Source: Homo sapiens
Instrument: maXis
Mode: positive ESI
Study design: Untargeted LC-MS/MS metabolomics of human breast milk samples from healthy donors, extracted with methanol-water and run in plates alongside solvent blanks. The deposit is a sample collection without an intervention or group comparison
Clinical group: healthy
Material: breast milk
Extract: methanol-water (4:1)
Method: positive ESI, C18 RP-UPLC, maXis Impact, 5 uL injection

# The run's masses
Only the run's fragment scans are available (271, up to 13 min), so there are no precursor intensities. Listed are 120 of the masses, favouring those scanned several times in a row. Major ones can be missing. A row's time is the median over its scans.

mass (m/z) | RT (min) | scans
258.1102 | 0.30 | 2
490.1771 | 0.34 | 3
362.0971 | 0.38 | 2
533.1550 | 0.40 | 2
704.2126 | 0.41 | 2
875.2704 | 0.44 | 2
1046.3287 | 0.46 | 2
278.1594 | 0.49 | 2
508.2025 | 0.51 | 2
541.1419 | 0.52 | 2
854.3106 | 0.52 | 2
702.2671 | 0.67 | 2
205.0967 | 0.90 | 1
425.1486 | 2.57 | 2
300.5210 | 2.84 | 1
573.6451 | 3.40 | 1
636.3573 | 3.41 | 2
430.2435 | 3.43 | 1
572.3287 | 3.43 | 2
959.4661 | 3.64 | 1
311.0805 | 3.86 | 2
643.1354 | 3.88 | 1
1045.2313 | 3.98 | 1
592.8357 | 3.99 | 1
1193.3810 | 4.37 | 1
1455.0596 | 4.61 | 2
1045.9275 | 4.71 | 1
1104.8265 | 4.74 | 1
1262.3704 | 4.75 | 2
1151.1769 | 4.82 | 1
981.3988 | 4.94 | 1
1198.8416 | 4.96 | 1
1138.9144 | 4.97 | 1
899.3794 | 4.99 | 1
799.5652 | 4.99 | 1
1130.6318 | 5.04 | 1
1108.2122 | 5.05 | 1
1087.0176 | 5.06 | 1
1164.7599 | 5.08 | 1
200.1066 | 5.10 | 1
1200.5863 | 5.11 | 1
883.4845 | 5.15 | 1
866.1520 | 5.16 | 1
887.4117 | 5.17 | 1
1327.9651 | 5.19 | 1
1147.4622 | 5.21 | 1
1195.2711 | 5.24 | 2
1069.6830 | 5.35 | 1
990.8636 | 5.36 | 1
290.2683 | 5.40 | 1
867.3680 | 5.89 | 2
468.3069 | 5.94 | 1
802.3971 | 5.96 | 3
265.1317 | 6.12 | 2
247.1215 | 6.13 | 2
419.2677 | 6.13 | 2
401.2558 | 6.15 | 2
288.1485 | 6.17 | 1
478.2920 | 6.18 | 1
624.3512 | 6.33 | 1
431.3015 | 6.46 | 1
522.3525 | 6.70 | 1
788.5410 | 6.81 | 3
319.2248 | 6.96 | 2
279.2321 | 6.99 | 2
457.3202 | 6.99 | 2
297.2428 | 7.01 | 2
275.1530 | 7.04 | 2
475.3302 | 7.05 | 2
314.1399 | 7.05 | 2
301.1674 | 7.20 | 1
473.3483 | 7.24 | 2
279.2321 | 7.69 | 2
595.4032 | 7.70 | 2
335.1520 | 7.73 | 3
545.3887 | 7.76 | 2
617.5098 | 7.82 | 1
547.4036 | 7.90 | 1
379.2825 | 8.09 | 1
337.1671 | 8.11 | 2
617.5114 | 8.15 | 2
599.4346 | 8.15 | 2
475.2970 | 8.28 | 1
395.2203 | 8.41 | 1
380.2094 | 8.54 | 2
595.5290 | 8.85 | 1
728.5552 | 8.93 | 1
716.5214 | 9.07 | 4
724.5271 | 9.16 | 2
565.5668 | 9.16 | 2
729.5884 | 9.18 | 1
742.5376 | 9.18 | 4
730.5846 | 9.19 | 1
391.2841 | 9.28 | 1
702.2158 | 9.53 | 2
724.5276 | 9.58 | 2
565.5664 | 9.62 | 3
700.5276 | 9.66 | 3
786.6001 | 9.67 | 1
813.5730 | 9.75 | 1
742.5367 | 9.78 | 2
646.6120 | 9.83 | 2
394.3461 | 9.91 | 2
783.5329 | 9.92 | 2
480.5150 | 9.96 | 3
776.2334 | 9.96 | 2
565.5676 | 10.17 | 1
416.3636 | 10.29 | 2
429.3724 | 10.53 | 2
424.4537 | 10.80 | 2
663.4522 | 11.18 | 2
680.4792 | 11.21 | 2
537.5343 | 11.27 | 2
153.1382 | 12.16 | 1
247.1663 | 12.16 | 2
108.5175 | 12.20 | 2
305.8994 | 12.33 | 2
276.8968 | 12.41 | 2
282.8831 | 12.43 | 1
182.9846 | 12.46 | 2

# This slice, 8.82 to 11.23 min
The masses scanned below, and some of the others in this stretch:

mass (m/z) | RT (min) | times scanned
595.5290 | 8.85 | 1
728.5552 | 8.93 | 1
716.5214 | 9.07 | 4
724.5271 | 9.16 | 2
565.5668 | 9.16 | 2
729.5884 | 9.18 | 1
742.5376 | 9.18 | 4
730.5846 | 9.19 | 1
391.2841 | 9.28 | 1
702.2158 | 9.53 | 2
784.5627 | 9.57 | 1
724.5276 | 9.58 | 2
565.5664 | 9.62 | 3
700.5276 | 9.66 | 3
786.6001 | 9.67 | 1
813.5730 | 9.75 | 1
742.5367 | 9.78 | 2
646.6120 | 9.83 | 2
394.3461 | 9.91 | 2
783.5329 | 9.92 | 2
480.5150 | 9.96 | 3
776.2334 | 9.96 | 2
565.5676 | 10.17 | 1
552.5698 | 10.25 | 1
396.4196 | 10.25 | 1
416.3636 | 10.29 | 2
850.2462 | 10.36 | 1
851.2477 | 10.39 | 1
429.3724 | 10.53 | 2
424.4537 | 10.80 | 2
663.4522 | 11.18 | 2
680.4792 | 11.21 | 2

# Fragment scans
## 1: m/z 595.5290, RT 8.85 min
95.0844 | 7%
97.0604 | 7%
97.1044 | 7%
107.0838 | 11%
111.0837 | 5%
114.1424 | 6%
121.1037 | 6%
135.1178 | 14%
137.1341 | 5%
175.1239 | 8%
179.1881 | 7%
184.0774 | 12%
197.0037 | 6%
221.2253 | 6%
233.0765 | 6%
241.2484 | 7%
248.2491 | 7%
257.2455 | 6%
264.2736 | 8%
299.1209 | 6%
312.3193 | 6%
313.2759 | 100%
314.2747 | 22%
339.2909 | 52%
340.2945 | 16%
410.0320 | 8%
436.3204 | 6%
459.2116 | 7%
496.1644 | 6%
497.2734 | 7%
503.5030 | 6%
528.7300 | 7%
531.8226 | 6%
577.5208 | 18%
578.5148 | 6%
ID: Fragment formulas: 577.5208 C37H69O4+, 339.2909 C21H39O3+, 221.2253 C16H29+. The ion is C37H71O5+.

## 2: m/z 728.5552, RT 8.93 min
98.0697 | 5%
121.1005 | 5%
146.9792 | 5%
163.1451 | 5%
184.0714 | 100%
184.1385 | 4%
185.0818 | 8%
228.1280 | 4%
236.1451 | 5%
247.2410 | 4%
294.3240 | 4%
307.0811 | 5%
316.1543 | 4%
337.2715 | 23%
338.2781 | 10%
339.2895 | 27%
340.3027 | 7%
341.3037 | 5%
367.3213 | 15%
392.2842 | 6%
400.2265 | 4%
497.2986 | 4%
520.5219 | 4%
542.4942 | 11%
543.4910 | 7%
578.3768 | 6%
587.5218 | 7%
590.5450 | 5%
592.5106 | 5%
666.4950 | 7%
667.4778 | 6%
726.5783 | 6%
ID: The ion is C41H79NO7P+. This scan alone may not settle the call.

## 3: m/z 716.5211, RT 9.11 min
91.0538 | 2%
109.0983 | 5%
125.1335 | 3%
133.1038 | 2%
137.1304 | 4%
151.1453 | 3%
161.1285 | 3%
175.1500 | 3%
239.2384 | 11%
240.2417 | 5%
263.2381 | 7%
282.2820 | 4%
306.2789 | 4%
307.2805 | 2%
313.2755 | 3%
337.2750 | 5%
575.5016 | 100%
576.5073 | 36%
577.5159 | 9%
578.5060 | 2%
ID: Fragments are those of a phosphatidylethanolamine. Mass fits PE 34:2, C39H74NO8P, as [M+H]+. Only the total of carbons and double bonds is known.

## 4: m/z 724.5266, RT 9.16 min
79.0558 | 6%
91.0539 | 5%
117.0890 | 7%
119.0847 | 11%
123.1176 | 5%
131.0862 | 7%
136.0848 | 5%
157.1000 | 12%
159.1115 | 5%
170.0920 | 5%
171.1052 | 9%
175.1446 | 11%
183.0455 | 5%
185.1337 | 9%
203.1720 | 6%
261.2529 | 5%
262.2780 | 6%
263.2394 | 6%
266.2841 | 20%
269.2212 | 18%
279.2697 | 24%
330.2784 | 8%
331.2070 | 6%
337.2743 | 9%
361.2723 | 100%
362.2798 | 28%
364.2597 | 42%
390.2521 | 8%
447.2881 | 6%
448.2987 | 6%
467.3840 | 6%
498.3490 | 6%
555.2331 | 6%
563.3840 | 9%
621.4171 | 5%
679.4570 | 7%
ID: The ion is C41H75NO7P+. Likely class: Glycerophospholipids.

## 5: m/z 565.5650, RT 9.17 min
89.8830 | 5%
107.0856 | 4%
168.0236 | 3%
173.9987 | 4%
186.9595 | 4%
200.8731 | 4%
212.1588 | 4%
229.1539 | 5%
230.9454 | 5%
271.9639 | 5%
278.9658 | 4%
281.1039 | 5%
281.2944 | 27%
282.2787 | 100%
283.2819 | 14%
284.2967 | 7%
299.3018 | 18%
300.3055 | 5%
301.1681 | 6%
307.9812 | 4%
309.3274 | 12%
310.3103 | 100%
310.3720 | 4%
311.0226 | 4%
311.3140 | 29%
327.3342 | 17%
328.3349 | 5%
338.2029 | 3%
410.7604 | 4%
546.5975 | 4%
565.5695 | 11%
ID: [M+H]+ of C36H72N2O2; probably N-[2-(hexadecanoylamino)ethyl]octadecanamide, CCCCCCCCCCCCCCCCCC(=O)NCCNC(=O)CCCCCCCCCCCCCCC or a near isomer. This scan alone may not settle the call.

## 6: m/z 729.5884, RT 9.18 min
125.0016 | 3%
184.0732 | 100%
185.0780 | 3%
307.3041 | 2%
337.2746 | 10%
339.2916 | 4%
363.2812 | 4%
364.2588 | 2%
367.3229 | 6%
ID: Lipid: SM 36:2;O2 (C41H81N2O6P, [M+H]+). Sum composition; the individual chains are not resolved.

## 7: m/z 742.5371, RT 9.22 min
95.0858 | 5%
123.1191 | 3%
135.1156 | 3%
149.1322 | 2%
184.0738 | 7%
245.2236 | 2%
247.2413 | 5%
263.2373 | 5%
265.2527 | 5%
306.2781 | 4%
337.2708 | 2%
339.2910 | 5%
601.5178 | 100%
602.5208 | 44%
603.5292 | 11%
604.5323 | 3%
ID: The ion is C41H77NO8P+.

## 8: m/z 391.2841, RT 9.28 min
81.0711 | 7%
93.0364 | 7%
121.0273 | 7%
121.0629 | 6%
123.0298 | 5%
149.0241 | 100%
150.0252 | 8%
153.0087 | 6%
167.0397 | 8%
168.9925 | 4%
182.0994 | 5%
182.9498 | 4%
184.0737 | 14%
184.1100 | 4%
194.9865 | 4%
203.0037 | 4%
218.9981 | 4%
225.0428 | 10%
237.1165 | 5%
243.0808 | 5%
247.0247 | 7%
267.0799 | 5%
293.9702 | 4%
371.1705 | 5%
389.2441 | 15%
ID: Likely formula C24H38O4 ([M+H]+, ion C24H39O4+).
Ranked candidates for C24H38O4 [M+H]+:
0.07 2-O-octan-3-yl 1-O-octyl benzene-1,2-dicarboxylate, CCCCCCCCOC(=O)c1ccccc1C(=O)OC(CC)CCCCC
0.05 Dioctyl Phthalate, CCCCCCCCOC(=O)c1ccccc1C(=O)OCCCCCCCC
0.04 Di-n-2-propylpentylphthalate, CCCC(CCC)COC(=O)c1ccccc1C(=O)OCC(CCC)CCC
0.03 1-O-pentyl 2-O-undecyl benzene-1,2-dicarboxylate, CCCCCCCCCCCOC(=O)c1ccccc1C(=O)OCCCCC (in silico)
0.81 something else

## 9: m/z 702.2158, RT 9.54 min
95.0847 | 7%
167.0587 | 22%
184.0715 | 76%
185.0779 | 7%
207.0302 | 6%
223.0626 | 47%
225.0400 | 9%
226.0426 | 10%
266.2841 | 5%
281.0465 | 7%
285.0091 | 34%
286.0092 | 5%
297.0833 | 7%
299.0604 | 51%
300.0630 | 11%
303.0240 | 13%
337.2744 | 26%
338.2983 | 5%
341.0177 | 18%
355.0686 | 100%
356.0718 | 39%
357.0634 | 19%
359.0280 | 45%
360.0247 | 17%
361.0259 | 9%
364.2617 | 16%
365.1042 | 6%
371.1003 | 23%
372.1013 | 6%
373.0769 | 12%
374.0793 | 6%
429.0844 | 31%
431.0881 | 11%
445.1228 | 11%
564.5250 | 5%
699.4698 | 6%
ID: Likely siloxane background ion.

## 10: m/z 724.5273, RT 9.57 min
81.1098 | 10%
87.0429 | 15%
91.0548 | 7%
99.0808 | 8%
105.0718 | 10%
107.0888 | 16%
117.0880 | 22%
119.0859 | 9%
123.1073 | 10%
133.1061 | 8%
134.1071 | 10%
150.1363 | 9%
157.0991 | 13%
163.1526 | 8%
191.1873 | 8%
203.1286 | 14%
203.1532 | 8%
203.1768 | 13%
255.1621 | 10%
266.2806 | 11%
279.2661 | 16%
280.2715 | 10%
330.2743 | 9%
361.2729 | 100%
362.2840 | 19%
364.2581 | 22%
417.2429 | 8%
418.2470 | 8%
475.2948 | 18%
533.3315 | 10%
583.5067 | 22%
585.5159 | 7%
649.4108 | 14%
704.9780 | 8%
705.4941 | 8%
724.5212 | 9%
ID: Precursor loses C2H8NO4P to 583.5067. Likely formula C41H74NO7P ([M+H]+, ion C41H75NO7P+).

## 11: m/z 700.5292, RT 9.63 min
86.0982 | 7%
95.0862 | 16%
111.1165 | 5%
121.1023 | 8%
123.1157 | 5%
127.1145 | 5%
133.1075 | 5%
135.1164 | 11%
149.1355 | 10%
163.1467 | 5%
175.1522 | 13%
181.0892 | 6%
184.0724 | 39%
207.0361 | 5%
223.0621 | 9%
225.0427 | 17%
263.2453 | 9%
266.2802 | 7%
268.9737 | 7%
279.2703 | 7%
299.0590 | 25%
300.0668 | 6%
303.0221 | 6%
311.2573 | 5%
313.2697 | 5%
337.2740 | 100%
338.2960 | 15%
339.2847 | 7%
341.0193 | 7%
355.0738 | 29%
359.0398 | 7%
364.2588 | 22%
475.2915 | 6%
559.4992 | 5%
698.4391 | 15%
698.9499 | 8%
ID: Likely formula C39H74NO7P ([M+H]+, ion C39H75NO7P+). Likely class: Glycerophospholipids.

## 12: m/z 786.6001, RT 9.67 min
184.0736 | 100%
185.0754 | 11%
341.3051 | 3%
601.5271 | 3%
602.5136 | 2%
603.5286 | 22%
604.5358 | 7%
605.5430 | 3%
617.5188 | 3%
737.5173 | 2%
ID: Fragments are those of a phosphatidylcholine. Mass fits PC 36:2, C44H84NO8P, as [M+H]+. Only the total of carbons and double bonds is known.

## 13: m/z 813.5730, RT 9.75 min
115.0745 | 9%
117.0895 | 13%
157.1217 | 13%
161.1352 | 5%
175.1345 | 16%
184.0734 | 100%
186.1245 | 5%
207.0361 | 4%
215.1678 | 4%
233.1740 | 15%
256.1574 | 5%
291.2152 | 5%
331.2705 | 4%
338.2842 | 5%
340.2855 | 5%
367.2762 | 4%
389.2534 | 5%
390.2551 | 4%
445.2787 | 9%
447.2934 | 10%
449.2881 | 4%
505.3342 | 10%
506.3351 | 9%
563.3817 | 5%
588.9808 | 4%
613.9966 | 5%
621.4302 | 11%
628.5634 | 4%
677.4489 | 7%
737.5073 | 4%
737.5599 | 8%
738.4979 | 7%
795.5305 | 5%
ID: Fragment formulas: 233.1740 C12H25O4+, 184.0734 C5H15NO4P+. Likely formula C44H78NO9P ([M+NH4]+, ion C44H82N2O9P+).

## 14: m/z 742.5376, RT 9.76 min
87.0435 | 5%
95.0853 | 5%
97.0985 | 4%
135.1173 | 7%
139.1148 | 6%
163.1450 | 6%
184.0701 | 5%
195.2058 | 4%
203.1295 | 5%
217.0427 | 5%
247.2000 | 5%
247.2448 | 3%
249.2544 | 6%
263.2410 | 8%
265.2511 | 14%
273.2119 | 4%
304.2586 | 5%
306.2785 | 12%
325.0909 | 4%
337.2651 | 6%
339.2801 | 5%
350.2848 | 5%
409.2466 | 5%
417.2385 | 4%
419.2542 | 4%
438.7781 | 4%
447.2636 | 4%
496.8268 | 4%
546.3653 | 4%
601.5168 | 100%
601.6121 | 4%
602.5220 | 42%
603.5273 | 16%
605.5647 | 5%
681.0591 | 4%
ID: Level 3: PE 36:3 | C41H76NO8P | [M+H]+.

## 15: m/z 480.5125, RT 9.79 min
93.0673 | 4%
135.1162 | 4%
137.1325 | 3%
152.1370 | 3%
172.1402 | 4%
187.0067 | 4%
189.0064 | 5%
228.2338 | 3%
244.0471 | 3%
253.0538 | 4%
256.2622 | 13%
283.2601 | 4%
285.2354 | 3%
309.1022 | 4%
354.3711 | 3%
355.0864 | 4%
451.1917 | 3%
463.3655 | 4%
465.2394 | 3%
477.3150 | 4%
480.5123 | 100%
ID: Ion formula probably C32H66NO+. This scan alone may not settle the call.

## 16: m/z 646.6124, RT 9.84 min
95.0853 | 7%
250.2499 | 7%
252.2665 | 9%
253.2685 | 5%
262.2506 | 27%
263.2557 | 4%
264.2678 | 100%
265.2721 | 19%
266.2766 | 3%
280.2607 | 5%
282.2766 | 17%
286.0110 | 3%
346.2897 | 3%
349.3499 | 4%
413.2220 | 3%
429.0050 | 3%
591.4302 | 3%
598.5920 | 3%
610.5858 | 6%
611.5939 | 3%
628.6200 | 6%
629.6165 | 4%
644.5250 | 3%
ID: Fragment formulas: 264.2678 C18H34N+, 95.0853 C7H11+. Lipid: Cer 18:1;O2/24:2 (C42H79NO3, [M+H]+). Double-bond positions are not determined.

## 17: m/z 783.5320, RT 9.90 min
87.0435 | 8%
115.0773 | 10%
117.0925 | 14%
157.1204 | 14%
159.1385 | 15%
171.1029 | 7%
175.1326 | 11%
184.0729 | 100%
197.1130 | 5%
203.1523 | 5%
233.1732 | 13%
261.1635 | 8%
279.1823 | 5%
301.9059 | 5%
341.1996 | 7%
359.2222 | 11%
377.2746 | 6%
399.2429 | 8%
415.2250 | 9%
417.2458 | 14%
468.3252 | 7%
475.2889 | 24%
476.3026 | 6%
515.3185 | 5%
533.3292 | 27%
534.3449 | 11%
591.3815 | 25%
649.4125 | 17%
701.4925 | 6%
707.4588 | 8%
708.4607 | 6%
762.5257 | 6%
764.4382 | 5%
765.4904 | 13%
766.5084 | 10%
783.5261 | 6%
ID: A weak lead: PC 34:6;O, C42H72NO9P, [M+NH4]+. This scan alone may not settle the call.

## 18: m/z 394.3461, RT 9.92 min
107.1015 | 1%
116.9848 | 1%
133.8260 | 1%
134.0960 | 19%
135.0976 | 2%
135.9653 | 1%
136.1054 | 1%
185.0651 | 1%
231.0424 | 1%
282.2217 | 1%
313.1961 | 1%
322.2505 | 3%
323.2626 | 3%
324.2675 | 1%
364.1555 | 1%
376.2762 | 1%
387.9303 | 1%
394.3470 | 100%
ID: [M+H]+ of C28H43N; best candidate, uncertain: DODPA, CC(C)(C)CC(C)(C)c1ccc(Nc2ccc(C(C)(C)CC(C)(C)C)cc2)cc1. This scan alone may not settle the call.
Ranked candidates for C28H43N [M+H]+:
0.64 DODPA, CC(C)(C)CC(C)(C)c1ccc(Nc2ccc(C(C)(C)CC(C)(C)C)cc2)cc1
0.36 something else

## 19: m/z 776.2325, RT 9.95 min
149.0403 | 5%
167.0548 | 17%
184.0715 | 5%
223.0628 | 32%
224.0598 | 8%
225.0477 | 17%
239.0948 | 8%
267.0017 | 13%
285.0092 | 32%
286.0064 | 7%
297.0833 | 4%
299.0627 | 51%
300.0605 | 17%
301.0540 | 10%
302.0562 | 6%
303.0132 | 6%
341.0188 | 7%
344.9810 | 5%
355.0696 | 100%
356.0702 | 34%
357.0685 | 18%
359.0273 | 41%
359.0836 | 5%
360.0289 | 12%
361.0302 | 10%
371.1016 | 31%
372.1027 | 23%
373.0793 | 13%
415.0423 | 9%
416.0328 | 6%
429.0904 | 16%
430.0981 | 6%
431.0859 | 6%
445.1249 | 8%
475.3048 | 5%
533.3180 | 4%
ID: Likely siloxane background ion.

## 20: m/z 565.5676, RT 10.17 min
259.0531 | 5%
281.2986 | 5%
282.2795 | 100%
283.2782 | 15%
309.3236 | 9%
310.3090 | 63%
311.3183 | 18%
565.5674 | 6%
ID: Fragments: 310.3090 C20H40NO+, 282.2795 C18H36NO+. [M+H]+ of C36H72N2O2; probably N-[2-(hexadecanoylamino)ethyl]octadecanamide, CCCCCCCCCCCCCCCCCC(=O)NCCNC(=O)CCCCCCCCCCCCCCC or a near isomer.

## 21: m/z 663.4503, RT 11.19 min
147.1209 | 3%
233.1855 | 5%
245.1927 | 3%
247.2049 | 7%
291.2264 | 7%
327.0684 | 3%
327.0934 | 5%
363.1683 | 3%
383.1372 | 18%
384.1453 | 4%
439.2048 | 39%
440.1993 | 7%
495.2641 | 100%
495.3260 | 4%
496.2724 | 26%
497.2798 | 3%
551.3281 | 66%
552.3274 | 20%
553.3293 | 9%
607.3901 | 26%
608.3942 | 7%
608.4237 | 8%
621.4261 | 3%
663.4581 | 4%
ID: [M+H]+, C42H63O4P, CC(C)(C)c1ccc(OP(=O)(Oc2ccc(C(C)(C)C)cc2C(C)(C)C)Oc2ccc(C(C)(C)C)cc2C(C)(C)C)c(C(C)(C)C)c1, Tris(2,4-di-tert-butylphenyl)phosphate [level 2] Isomers are not excluded.

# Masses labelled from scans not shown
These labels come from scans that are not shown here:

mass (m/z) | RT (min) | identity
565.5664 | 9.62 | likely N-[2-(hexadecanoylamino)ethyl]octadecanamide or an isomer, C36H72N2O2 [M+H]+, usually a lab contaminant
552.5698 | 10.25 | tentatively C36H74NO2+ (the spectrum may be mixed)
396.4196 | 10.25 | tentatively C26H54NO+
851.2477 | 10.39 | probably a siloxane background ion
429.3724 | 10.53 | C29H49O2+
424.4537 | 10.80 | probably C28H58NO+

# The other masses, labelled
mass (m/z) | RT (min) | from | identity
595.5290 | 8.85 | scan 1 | probably C37H71O5+
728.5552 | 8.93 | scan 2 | probably C41H79NO7P+
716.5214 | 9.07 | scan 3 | PE 34:2, C39H74NO8P [M+H]+
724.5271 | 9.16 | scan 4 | C41H75NO7P+
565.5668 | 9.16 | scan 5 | likely N-[2-(hexadecanoylamino)ethyl]octadecanamide or an isomer, C36H72N2O2 [M+H]+, usually a lab contaminant
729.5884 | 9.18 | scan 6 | SM 36:2;O2, C41H81N2O6P [M+H]+
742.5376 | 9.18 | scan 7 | C41H77NO8P+
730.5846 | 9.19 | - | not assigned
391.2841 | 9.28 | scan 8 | probably C24H38O4 [M+H]+
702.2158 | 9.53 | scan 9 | probably a siloxane background ion
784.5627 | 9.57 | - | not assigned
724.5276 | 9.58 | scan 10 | probably C41H74NO7P [M+H]+
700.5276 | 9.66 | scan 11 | probably C39H74NO7P [M+H]+
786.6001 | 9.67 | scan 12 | PC 36:2, C44H84NO8P [M+H]+
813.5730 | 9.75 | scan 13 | probably C44H78NO9P [M+NH4]+
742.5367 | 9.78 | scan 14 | PE 36:3, C41H76NO8P [M+H]+
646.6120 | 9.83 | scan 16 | Cer 18:1;O2/24:2, C42H79NO3 [M+H]+
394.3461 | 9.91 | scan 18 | tentatively DODPA, C28H43N [M+H]+, usually a lab contaminant
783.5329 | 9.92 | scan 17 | tentatively PC 34:6;O, C42H72NO9P [M+NH4]+
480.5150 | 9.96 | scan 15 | tentatively C32H66NO+
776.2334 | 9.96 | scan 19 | probably a siloxane background ion
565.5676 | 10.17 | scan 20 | likely N-[2-(hexadecanoylamino)ethyl]octadecanamide or an isomer, C36H72N2O2 [M+H]+, usually a lab contaminant
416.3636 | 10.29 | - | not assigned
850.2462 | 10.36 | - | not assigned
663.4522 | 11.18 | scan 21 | putatively Tris(2,4-di-tert-butylphenyl)phosphate, C42H63O4P [M+H]+, usually a lab contaminant
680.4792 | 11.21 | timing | probably [M+NH4]+ of the molecule that gives 663.4522 (putatively Tris(2,4-di-tert-butylphenyl)phosphate), usually a lab contaminant

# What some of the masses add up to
- At 11.18 min, 2 masses probably come from one molecule, putatively Tris(2,4-di-tert-butylphenyl)phosphate (C42H63O4P), usually a lab contaminant: 663.4522 [M+H]+ and 680.4792 [M+NH4]+.